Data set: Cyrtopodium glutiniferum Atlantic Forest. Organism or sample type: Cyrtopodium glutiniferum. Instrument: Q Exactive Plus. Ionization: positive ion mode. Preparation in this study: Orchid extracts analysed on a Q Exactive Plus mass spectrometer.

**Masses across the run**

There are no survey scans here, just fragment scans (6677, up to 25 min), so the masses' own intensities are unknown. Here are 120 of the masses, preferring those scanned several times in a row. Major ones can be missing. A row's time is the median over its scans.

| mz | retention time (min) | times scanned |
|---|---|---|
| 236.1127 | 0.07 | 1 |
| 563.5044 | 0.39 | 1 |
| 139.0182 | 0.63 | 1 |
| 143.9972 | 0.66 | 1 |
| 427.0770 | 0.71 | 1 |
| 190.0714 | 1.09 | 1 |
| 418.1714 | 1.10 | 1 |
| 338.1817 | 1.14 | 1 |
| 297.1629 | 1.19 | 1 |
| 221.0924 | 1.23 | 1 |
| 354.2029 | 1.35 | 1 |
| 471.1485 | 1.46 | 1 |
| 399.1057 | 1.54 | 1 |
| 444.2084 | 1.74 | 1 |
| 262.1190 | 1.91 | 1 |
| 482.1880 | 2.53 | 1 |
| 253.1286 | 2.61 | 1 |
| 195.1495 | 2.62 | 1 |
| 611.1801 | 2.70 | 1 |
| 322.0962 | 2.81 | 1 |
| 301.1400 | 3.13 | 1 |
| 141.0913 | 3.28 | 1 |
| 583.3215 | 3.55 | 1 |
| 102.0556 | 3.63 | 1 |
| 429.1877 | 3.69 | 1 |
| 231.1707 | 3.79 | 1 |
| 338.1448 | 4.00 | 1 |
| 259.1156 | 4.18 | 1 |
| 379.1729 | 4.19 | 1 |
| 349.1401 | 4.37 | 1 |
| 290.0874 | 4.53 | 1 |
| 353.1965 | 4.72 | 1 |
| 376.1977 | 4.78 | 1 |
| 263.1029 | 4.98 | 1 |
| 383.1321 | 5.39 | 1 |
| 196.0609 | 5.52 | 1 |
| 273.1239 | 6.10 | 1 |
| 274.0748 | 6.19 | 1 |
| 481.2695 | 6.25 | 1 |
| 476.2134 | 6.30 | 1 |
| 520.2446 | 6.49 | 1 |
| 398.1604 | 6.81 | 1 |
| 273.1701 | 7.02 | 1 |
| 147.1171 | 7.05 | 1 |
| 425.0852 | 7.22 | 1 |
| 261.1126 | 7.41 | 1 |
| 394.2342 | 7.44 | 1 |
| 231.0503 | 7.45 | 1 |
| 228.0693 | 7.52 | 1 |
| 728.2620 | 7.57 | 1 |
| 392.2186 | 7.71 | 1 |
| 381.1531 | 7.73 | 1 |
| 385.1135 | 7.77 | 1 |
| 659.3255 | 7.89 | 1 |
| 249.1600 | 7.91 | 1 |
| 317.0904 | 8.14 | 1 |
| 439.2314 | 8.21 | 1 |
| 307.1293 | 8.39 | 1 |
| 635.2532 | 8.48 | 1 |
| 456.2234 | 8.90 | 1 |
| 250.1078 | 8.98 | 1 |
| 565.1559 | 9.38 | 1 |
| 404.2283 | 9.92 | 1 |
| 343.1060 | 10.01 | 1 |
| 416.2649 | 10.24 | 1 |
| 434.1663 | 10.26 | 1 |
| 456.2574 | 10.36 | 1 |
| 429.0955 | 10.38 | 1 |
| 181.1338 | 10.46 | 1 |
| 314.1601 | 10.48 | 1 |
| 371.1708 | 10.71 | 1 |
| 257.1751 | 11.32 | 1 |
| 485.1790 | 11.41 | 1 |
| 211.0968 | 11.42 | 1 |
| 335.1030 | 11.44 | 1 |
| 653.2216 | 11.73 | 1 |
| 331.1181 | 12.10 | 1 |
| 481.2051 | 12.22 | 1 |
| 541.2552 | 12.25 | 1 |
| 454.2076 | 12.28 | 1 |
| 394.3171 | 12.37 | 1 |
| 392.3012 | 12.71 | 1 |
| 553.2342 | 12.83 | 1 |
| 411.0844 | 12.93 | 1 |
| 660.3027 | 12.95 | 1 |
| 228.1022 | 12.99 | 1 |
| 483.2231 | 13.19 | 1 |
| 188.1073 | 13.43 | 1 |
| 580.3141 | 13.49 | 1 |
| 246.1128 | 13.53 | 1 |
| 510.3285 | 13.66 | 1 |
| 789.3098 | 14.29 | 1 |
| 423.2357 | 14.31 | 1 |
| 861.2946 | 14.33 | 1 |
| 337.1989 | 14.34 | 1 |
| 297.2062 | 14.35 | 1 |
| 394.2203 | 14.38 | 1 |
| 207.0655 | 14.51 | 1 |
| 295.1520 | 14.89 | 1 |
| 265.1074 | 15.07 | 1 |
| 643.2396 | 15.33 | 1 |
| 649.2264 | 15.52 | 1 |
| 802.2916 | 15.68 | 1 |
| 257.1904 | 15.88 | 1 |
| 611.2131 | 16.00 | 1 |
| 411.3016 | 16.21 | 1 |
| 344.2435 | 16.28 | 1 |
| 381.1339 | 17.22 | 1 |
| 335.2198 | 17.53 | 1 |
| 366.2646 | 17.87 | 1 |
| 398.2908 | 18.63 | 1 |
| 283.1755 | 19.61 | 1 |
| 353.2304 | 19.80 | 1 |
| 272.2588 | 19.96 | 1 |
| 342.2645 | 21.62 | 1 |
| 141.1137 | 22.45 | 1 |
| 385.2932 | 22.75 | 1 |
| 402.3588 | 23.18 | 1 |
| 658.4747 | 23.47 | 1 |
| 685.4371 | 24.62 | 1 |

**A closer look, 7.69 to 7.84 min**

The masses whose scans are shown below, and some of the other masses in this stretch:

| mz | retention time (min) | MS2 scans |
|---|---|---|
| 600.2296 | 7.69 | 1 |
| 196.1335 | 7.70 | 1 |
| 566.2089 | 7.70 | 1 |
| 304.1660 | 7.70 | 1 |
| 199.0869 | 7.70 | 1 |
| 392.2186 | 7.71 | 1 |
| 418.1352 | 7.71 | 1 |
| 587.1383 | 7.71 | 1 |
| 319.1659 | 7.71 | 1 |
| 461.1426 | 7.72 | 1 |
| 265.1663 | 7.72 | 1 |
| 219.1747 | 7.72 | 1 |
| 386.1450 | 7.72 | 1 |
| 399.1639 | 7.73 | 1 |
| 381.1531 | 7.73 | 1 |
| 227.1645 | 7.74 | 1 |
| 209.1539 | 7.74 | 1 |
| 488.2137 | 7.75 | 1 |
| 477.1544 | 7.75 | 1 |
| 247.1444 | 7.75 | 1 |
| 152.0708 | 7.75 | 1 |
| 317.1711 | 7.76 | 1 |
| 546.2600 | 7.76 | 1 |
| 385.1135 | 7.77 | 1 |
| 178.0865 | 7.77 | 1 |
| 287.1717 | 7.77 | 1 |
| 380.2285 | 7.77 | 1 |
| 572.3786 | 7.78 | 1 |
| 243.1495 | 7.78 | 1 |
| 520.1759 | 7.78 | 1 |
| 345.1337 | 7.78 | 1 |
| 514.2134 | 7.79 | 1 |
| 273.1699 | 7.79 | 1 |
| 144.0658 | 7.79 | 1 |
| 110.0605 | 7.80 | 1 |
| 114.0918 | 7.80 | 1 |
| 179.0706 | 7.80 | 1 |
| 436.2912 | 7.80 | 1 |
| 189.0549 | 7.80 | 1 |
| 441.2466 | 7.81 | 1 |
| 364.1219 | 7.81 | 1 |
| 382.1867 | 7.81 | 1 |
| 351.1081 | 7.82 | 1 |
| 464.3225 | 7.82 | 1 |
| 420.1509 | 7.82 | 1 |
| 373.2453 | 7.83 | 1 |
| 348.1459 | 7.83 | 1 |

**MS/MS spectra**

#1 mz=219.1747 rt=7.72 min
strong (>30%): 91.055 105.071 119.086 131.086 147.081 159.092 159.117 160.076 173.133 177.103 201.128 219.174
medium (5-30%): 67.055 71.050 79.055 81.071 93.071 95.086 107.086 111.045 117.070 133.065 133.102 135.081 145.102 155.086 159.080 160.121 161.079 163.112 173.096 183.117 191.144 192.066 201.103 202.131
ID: Mass differences fit C2H4 to 191.144, C2H6O to 173.133, C4H8 to 163.112. Fragments with one fitting formula: 173.133 C13H17+, 163.112 C11H15O+, 159.117 C12H15+, 147.081 C10H11O+, 145.102 C11H13+, 135.081 C9H11O+, 133.102 C10H13+, 131.086 C10H11+, 119.086 C9H11+, 117.070 C9H9+, 107.086 C8H11+, 105.071 C8H9+, 95.086 C7H11+, 93.071 C7H9+, 91.055 C7H7+, 81.071 C6H9+, 79.055 C6H7+, 71.050 C4H7O+, 67.055 C5H7+. Possible markers: 91.055 (benzyl or tropylium).

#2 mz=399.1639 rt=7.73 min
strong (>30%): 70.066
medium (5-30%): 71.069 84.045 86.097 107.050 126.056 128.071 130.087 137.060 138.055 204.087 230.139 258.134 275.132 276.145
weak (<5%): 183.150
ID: Fragments with one fitting formula: 130.087 C6H12NO2+, 128.071 C6H10NO2+, 126.056 C6H8NO2+, 107.050 C7H7O+, 86.097 C5H12N+, 84.045 C4H6NO+, 70.066 C4H8N+. Possible markers: 70.066 (proline immonium).

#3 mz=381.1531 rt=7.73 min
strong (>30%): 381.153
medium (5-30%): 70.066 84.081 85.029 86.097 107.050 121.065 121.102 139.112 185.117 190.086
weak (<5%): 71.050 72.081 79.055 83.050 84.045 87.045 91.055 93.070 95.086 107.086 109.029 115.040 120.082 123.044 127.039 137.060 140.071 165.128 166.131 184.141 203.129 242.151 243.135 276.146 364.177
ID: Fragments with one fitting formula: 165.128 C11H17O+, 140.071 C7H10NO2+, 139.112 C9H15O+, 137.060 C8H9O2+, 127.039 C6H7O3+, 123.044 C7H7O2+, 121.102 C9H13+, 121.065 C8H9O+, 120.082 C8H10N+, 115.040 C5H7O3+, 109.029 C6H5O2+, 107.086 C8H11+, 107.050 C7H7O+, 95.086 C7H11+, 93.070 C7H9+, 91.055 C7H7+, 87.045 C4H7O2+, 86.097 C5H12N+, 85.029 C4H5O2+, 84.081 C5H10N+, 84.045 C4H6NO+, 83.050 C5H7O+, 79.055 C6H7+, 72.081 C4H10N+, 71.050 C4H7O+, 70.066 C4H8N+. Possible markers: 86.097 (leucine or isoleucine immonium), 84.081 (lysine or pipecolate immonium), 70.066 (proline immonium).

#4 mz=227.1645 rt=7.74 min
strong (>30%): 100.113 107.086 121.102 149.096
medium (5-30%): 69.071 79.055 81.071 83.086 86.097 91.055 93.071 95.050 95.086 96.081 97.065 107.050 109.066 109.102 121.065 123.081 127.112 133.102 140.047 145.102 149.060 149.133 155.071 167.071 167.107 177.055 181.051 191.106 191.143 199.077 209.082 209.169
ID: Mass differences fit 2 H2O to 191.143. Fragments with one fitting formula: 155.071 C8H11O3+, 149.133 C11H17+, 127.112 C8H15O+, 123.081 C8H11O+, 121.102 C9H13+, 109.102 C8H13+, 109.066 C7H9O+, 107.086 C8H11+, 97.065 C6H9O+, 95.086 C7H11+, 95.050 C6H7O+, 93.071 C7H9+, 83.086 C6H11+, 81.071 C6H9+, 79.055 C6H7+, 69.071 C5H9+.

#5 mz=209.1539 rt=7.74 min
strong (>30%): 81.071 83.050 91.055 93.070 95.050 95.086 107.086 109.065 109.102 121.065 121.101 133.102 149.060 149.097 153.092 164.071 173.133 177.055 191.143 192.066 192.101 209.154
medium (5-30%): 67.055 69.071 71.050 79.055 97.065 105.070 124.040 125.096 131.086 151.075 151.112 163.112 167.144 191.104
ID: C13H21O2+; most likely C13H20O2 as [M+H]+. No structure assigned. Estimated probability 0.83.
Peak formulas, by exact mass: m/z 67.055 C5H7+; m/z 69.071 C5H9+; m/z 71.050 C4H7O+; m/z 79.055 C6H7+; m/z 81.071 C6H9+; m/z 83.050 C5H7O+; m/z 91.055 C7H7+; m/z 93.070 C7H9+; m/z 95.050 C6H7O+; m/z 95.086 C7H11+; m/z 97.065 C6H9O+; m/z 105.070 C8H9+; m/z 107.086 C8H11+; m/z 109.065 C7H9O+; m/z 109.102 C8H13+; m/z 121.065 C8H9O+ loss of C5H12O; m/z 121.101 C9H13+ loss of C4H8O2; m/z 125.096 C8H13O+ loss of C5H8O; m/z 131.086 C10H11+; m/z 133.102 C10H13+ loss of C3H8O2; m/z 149.097 C10H13O+ loss of C3H8O; m/z 151.075 C9H11O2+ loss of C4H10; m/z 151.112 C10H15O+ loss of C3H6O; m/z 153.092 C9H13O2+ loss of C4H8; m/z 163.112 C11H15O+ loss of C2H6O; m/z 167.144 C11H19O+ loss of C2H2O; m/z 173.133 C13H17+ loss of 2 H2O; m/z 191.143 C13H19O+ loss of H2O; m/z 209.154 C13H21O2+ precursor

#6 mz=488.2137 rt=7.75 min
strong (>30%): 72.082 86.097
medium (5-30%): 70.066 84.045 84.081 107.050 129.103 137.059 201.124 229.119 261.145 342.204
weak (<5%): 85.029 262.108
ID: Best ion formula, uncertain: C22H34NO11+. This spectrum alone may not be enough to confirm it. Estimated probability 0.71.
Peak formulas, by exact mass: m/z 85.029 C4H5O2+; m/z 107.050 C7H7O+; m/z 262.108 C14H16NO4+; m/z 342.204 C18H30O6+•

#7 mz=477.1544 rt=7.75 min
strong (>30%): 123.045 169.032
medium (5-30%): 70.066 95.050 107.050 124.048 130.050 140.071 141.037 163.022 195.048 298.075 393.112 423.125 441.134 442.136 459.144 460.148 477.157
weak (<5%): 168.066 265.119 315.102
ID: Best ion formula, uncertain: C19H29N2O10S+. Estimated probability 0.80.
Peak formulas, by exact mass: m/z 70.066 C4H8N+; m/z 95.050 C6H7O+; m/z 107.050 C7H7O+; m/z 123.045 C7H7O2+; m/z 130.050 C5H8NO3+; m/z 140.071 C7H10NO2+; m/z 141.037 C7H9OS+; m/z 163.022 C9H7OS+; m/z 168.066 C8H10NO3+; m/z 169.032 C8H9O2S+; m/z 195.048 C10H11O2S+; m/z 298.075 C13H16NO5S+; m/z 315.102 C13H19N2O5S+; m/z 393.112 C15H23NO9S+•; m/z 423.125 C19H23N2O7S+ loss of 3 H2O; m/z 441.134 C19H25N2O8S+ loss of 2 H2O; m/z 459.144 C19H27N2O9S+ loss of H2O; m/z 477.157 C19H29N2O10S+ precursor

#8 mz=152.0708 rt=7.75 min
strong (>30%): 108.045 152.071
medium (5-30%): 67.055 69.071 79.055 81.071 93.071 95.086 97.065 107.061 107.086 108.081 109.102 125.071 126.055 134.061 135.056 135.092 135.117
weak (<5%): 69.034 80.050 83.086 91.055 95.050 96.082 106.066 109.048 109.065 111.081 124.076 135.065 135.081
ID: The ion is C8H10NO2+. Estimated probability 0.99.
Peak formulas, by exact mass: m/z 67.055 C5H7+ loss of C3H3NO2; m/z 69.034 C4H5O+ loss of C4H5NO; m/z 69.071 C5H9+ loss of C3HNO2; m/z 79.055 C6H7+ loss of C2H3NO2; m/z 80.050 C5H6N+ loss of C3H4O2; m/z 81.071 C6H9+ loss of C2HNO2; m/z 91.055 C7H7+ loss of CH3NO2; m/z 93.071 C7H9+ loss of CHNO2; m/z 95.050 C6H7O+ loss of C2H3NO; m/z 96.082 C6H10N+ loss of C2O2; m/z 97.065 C6H9O+ loss of C2HNO; m/z 106.066 C7H8N+ loss of CH2O2; m/z 108.045 C6H6NO+ loss of C2H4O; m/z 108.081 C7H10N+ loss of CO2; m/z 109.065 C7H9O+ loss of HNCO; m/z 124.076 C7H10NO+ loss of CO; m/z 126.055 C6H8NO2+ loss of C2H2; m/z 134.061 C8H8NO+ loss of H2O; m/z 152.071 C8H10NO2+ precursor

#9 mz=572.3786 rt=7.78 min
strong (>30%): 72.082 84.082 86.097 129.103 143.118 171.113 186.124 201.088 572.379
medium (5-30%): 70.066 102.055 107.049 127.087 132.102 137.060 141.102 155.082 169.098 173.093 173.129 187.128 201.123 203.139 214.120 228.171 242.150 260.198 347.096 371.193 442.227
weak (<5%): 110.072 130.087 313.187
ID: Fragments with one fitting formula: 173.093 C7H13N2O3+, 169.098 C8H13N2O2+, 143.118 C7H15N2O+, 132.102 C6H14NO2+, 129.103 C6H13N2O+, 127.087 C6H11N2O+, 107.049 C7H7O+, 102.055 C4H8NO2+, 86.097 C5H12N+, 84.082 C5H10N+, 72.082 C4H10N+. Possible markers: 86.097 (leucine or isoleucine immonium), 84.082 (lysine or pipecolate immonium).

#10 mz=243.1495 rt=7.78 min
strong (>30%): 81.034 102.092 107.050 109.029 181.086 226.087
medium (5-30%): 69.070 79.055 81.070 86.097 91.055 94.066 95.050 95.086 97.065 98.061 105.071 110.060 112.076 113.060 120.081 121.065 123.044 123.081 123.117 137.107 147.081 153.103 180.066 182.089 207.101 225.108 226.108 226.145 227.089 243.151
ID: The ion is C15H19N2O+. This scan alone may not settle the call.

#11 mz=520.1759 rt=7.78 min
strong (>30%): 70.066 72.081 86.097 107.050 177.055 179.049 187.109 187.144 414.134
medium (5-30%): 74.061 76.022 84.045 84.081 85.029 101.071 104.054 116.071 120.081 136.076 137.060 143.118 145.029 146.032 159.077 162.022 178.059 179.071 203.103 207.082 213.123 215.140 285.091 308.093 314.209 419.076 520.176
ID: Fragments with one fitting formula: 159.077 C6H11N2O3+, 136.076 C8H10NO+, 120.081 C8H10N+, 116.071 C5H10NO2+, 107.050 C7H7O+, 101.071 C4H9N2O+, 86.097 C5H12N+, 85.029 C4H5O2+, 84.081 C5H10N+, 84.045 C4H6NO+, 74.061 C3H8NO+, 72.081 C4H10N+, 70.066 C4H8N+. Possible markers: 86.097 (leucine or isoleucine immonium), 70.066 (proline immonium). Candidate ion formulas, none certain: C24H30N3O8S+ 0.49.

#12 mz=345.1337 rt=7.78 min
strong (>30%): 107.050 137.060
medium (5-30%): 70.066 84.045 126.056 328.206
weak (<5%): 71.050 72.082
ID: C19H21O6+; most likely C19H20O6 as [M+H]+. No structure assigned. Estimated probability 0.78.
Peak formulas, by exact mass: m/z 71.050 C4H7O+; m/z 107.050 C7H7O+; m/z 137.060 C8H9O2+

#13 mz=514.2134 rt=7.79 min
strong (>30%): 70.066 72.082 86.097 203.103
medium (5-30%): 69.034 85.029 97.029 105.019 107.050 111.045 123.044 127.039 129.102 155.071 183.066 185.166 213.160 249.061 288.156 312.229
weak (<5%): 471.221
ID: The ion is C20H36NO14+. This scan alone may not settle the call. Estimated probability 0.95.
Peak formulas, by exact mass: m/z 69.034 C4H5O+; m/z 85.029 C4H5O2+; m/z 97.029 C5H5O2+; m/z 105.019 C3H5O4+; m/z 107.050 C7H7O+; m/z 111.045 C6H7O2+; m/z 123.044 C7H7O2+; m/z 127.039 C6H7O3+; m/z 155.071 C8H11O3+; m/z 183.066 C9H11O4+

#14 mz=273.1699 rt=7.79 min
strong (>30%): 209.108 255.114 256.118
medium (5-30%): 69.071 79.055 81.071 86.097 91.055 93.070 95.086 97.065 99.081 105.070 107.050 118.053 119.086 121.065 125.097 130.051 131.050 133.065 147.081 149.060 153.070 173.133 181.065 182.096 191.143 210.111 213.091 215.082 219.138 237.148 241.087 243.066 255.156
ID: Mass differences fit 2 H2O to 237.148, 3 H2O to 219.138. Fragments with one fitting formula: 125.097 C8H13O+, 99.081 C6H11O+, 97.065 C6H9O+, 95.086 C7H11+, 93.070 C7H9+, 86.097 C5H12N+, 81.071 C6H9+, 79.055 C6H7+, 69.071 C5H9+.

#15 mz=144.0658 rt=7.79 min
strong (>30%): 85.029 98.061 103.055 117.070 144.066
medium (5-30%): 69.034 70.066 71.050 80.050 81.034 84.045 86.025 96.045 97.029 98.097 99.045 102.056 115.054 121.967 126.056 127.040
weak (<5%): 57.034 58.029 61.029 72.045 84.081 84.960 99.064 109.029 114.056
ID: The ion is C6H10NO3+. Estimated probability 0.99.
Peak formulas, by exact mass: m/z 57.034 C3H5O+ loss of C3H5NO2; m/z 58.029 C2H4NO+ loss of C4H6O2; m/z 61.029 C2H5O2+ loss of C4H5NO; m/z 69.034 C4H5O+ loss of C2H5NO2; m/z 70.066 C4H8N+ loss of C2H2O3; m/z 71.050 C4H7O+ loss of C2H3NO2; m/z 72.045 C3H6NO+ loss of C3H4O2; m/z 80.050 C5H6N+ loss of CH2O2 + H2O; m/z 81.034 C5H5O+ loss of CH5NO2; m/z 84.045 C4H6NO+ loss of C2H4O2; m/z 85.029 C4H5O2+ loss of C2H5NO; m/z 86.025 C3H4NO2+ loss of C3H6O; m/z 96.045 C5H6NO+ loss of CH4O2; m/z 97.029 C5H5O2+ loss of CH5NO; m/z 98.061 C5H8NO+ loss of CH2O2; m/z 99.045 C5H7O2+ loss of CH3NO; m/z 102.056 C4H8NO2+ loss of C2H2O; m/z 109.029 C6H5O2+ loss of H2O + NH3; m/z 114.056 C5H8NO2+ loss of CH2O; m/z 126.056 C6H8NO2+ loss of H2O; m/z 127.040 C6H7O3+ loss of NH3; m/z 144.066 C6H10NO3+ precursor

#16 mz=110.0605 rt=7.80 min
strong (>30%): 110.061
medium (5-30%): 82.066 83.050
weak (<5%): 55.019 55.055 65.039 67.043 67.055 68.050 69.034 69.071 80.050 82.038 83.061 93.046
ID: The ion is C6H8NO+. Estimated probability 0.95.
Peak formulas, by exact mass: m/z 55.019 C3H3O+ loss of C3H5N; m/z 55.055 C4H7+ loss of C2HNO; m/z 65.039 C5H5+ loss of CH3NO; m/z 67.055 C5H7+ loss of HNCO; m/z 68.050 C4H6N+ loss of C2H2O; m/z 69.034 C4H5O+ loss of C2H3N; m/z 80.050 C5H6N+ loss of CH2O; m/z 82.066 C5H8N+ loss of CO; m/z 83.050 C5H7O+ loss of HCN; m/z 110.061 C6H8NO+ precursor

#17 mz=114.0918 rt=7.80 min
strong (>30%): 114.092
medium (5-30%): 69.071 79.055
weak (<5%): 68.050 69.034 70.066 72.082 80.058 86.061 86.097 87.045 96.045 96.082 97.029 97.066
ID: The ion is C6H12NO+. Estimated probability 1.00.
Peak formulas, by exact mass: m/z 68.050 C4H6N+ loss of C2H6O; m/z 69.034 C4H5O+ loss of C2H7N; m/z 69.071 C5H9+ loss of CH3NO; m/z 70.066 C4H8N+ loss of C2H4O; m/z 72.082 C4H10N+ loss of C2H2O; m/z 79.055 C6H7+ loss of H2O + NH3; m/z 86.061 C4H8NO+ loss of C2H4; m/z 86.097 C5H12N+ loss of CO; m/z 96.082 C6H10N+ loss of H2O; m/z 97.066 C6H9O+ loss of NH3; m/z 114.092 C6H12NO+ precursor

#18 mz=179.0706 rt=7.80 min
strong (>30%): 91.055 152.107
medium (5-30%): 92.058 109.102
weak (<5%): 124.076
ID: C10H11O3+; most likely C10H10O3 as [M+H]+. No structure assigned. Estimated probability 0.79.
Peak formulas, by exact mass: m/z 91.055 C7H7+ loss of C3H4O3

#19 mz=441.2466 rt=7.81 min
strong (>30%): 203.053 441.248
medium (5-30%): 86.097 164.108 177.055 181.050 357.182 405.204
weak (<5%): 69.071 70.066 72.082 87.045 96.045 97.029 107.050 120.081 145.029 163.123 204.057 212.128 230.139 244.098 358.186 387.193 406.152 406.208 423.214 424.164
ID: Fragments with one fitting formula: 164.108 C10H14NO+, 120.081 C8H10N+, 96.045 C5H6NO+, 86.097 C5H12N+. Possible markers: 86.097 (leucine or isoleucine immonium).

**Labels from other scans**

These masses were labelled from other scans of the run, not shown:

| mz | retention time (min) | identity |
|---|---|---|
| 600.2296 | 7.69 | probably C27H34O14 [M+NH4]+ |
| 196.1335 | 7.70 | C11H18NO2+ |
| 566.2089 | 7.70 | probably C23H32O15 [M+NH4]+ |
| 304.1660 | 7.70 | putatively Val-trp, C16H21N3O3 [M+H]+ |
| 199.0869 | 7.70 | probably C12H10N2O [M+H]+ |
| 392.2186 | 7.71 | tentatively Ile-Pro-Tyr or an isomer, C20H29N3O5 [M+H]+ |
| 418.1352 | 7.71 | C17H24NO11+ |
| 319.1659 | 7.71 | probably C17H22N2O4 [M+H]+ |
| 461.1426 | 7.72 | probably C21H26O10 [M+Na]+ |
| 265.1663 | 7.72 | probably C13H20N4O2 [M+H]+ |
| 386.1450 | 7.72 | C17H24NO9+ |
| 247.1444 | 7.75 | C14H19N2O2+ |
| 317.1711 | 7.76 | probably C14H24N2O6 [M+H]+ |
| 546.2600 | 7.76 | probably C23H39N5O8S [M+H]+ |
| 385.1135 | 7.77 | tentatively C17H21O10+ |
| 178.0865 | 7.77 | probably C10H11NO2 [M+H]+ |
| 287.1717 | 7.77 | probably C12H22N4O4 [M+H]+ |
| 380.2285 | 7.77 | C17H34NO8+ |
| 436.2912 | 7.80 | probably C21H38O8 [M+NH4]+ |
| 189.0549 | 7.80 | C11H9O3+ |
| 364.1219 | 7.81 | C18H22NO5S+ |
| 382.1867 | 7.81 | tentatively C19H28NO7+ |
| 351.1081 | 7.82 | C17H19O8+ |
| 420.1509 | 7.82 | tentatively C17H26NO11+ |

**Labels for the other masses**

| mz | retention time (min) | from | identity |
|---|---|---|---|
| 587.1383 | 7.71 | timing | probably [M+K]+ of the molecule that gives 566.2089 (C23H32O15) |
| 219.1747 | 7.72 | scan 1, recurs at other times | unknown (perhaps background, or a peak's tail) |
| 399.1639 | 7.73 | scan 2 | unknown |
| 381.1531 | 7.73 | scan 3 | unknown |
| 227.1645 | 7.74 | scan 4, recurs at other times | unknown (perhaps background, or a peak's tail) |
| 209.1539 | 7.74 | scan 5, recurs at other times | probably C13H20O2 [M+H]+ (perhaps background, or a peak's tail) |
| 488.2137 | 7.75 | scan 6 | tentatively C22H34NO11+ |
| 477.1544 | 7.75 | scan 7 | tentatively C19H29N2O10S+ |
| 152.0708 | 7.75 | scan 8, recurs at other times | C8H10NO2+ (perhaps background, or a peak's tail) |
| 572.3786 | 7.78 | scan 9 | unknown |
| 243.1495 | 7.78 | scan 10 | probably C15H19N2O+ |
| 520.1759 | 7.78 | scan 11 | unknown |
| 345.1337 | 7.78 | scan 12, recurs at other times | probably C19H20O6 [M+H]+ (perhaps background, or a peak's tail) |
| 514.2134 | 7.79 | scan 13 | probably C20H36NO14+ |
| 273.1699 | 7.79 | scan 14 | unknown |
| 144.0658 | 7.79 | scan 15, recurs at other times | C6H10NO3+ (perhaps background, or a peak's tail) |
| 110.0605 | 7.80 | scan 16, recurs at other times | C6H8NO+ (perhaps background, or a peak's tail) |
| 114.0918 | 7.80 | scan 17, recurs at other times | C6H12NO+ (perhaps background, or a peak's tail) |
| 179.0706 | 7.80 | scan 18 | probably C10H10O3 [M+H]+ |
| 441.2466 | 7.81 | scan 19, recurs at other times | unknown (perhaps background, or a peak's tail) |
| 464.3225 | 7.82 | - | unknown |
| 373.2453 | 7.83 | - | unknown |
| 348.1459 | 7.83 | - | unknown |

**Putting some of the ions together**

- At 7.70 min, 2 masses probably come from one molecule, C23H32O15: 566.2089 [M+NH4]+ and 587.1383 [M+K]+.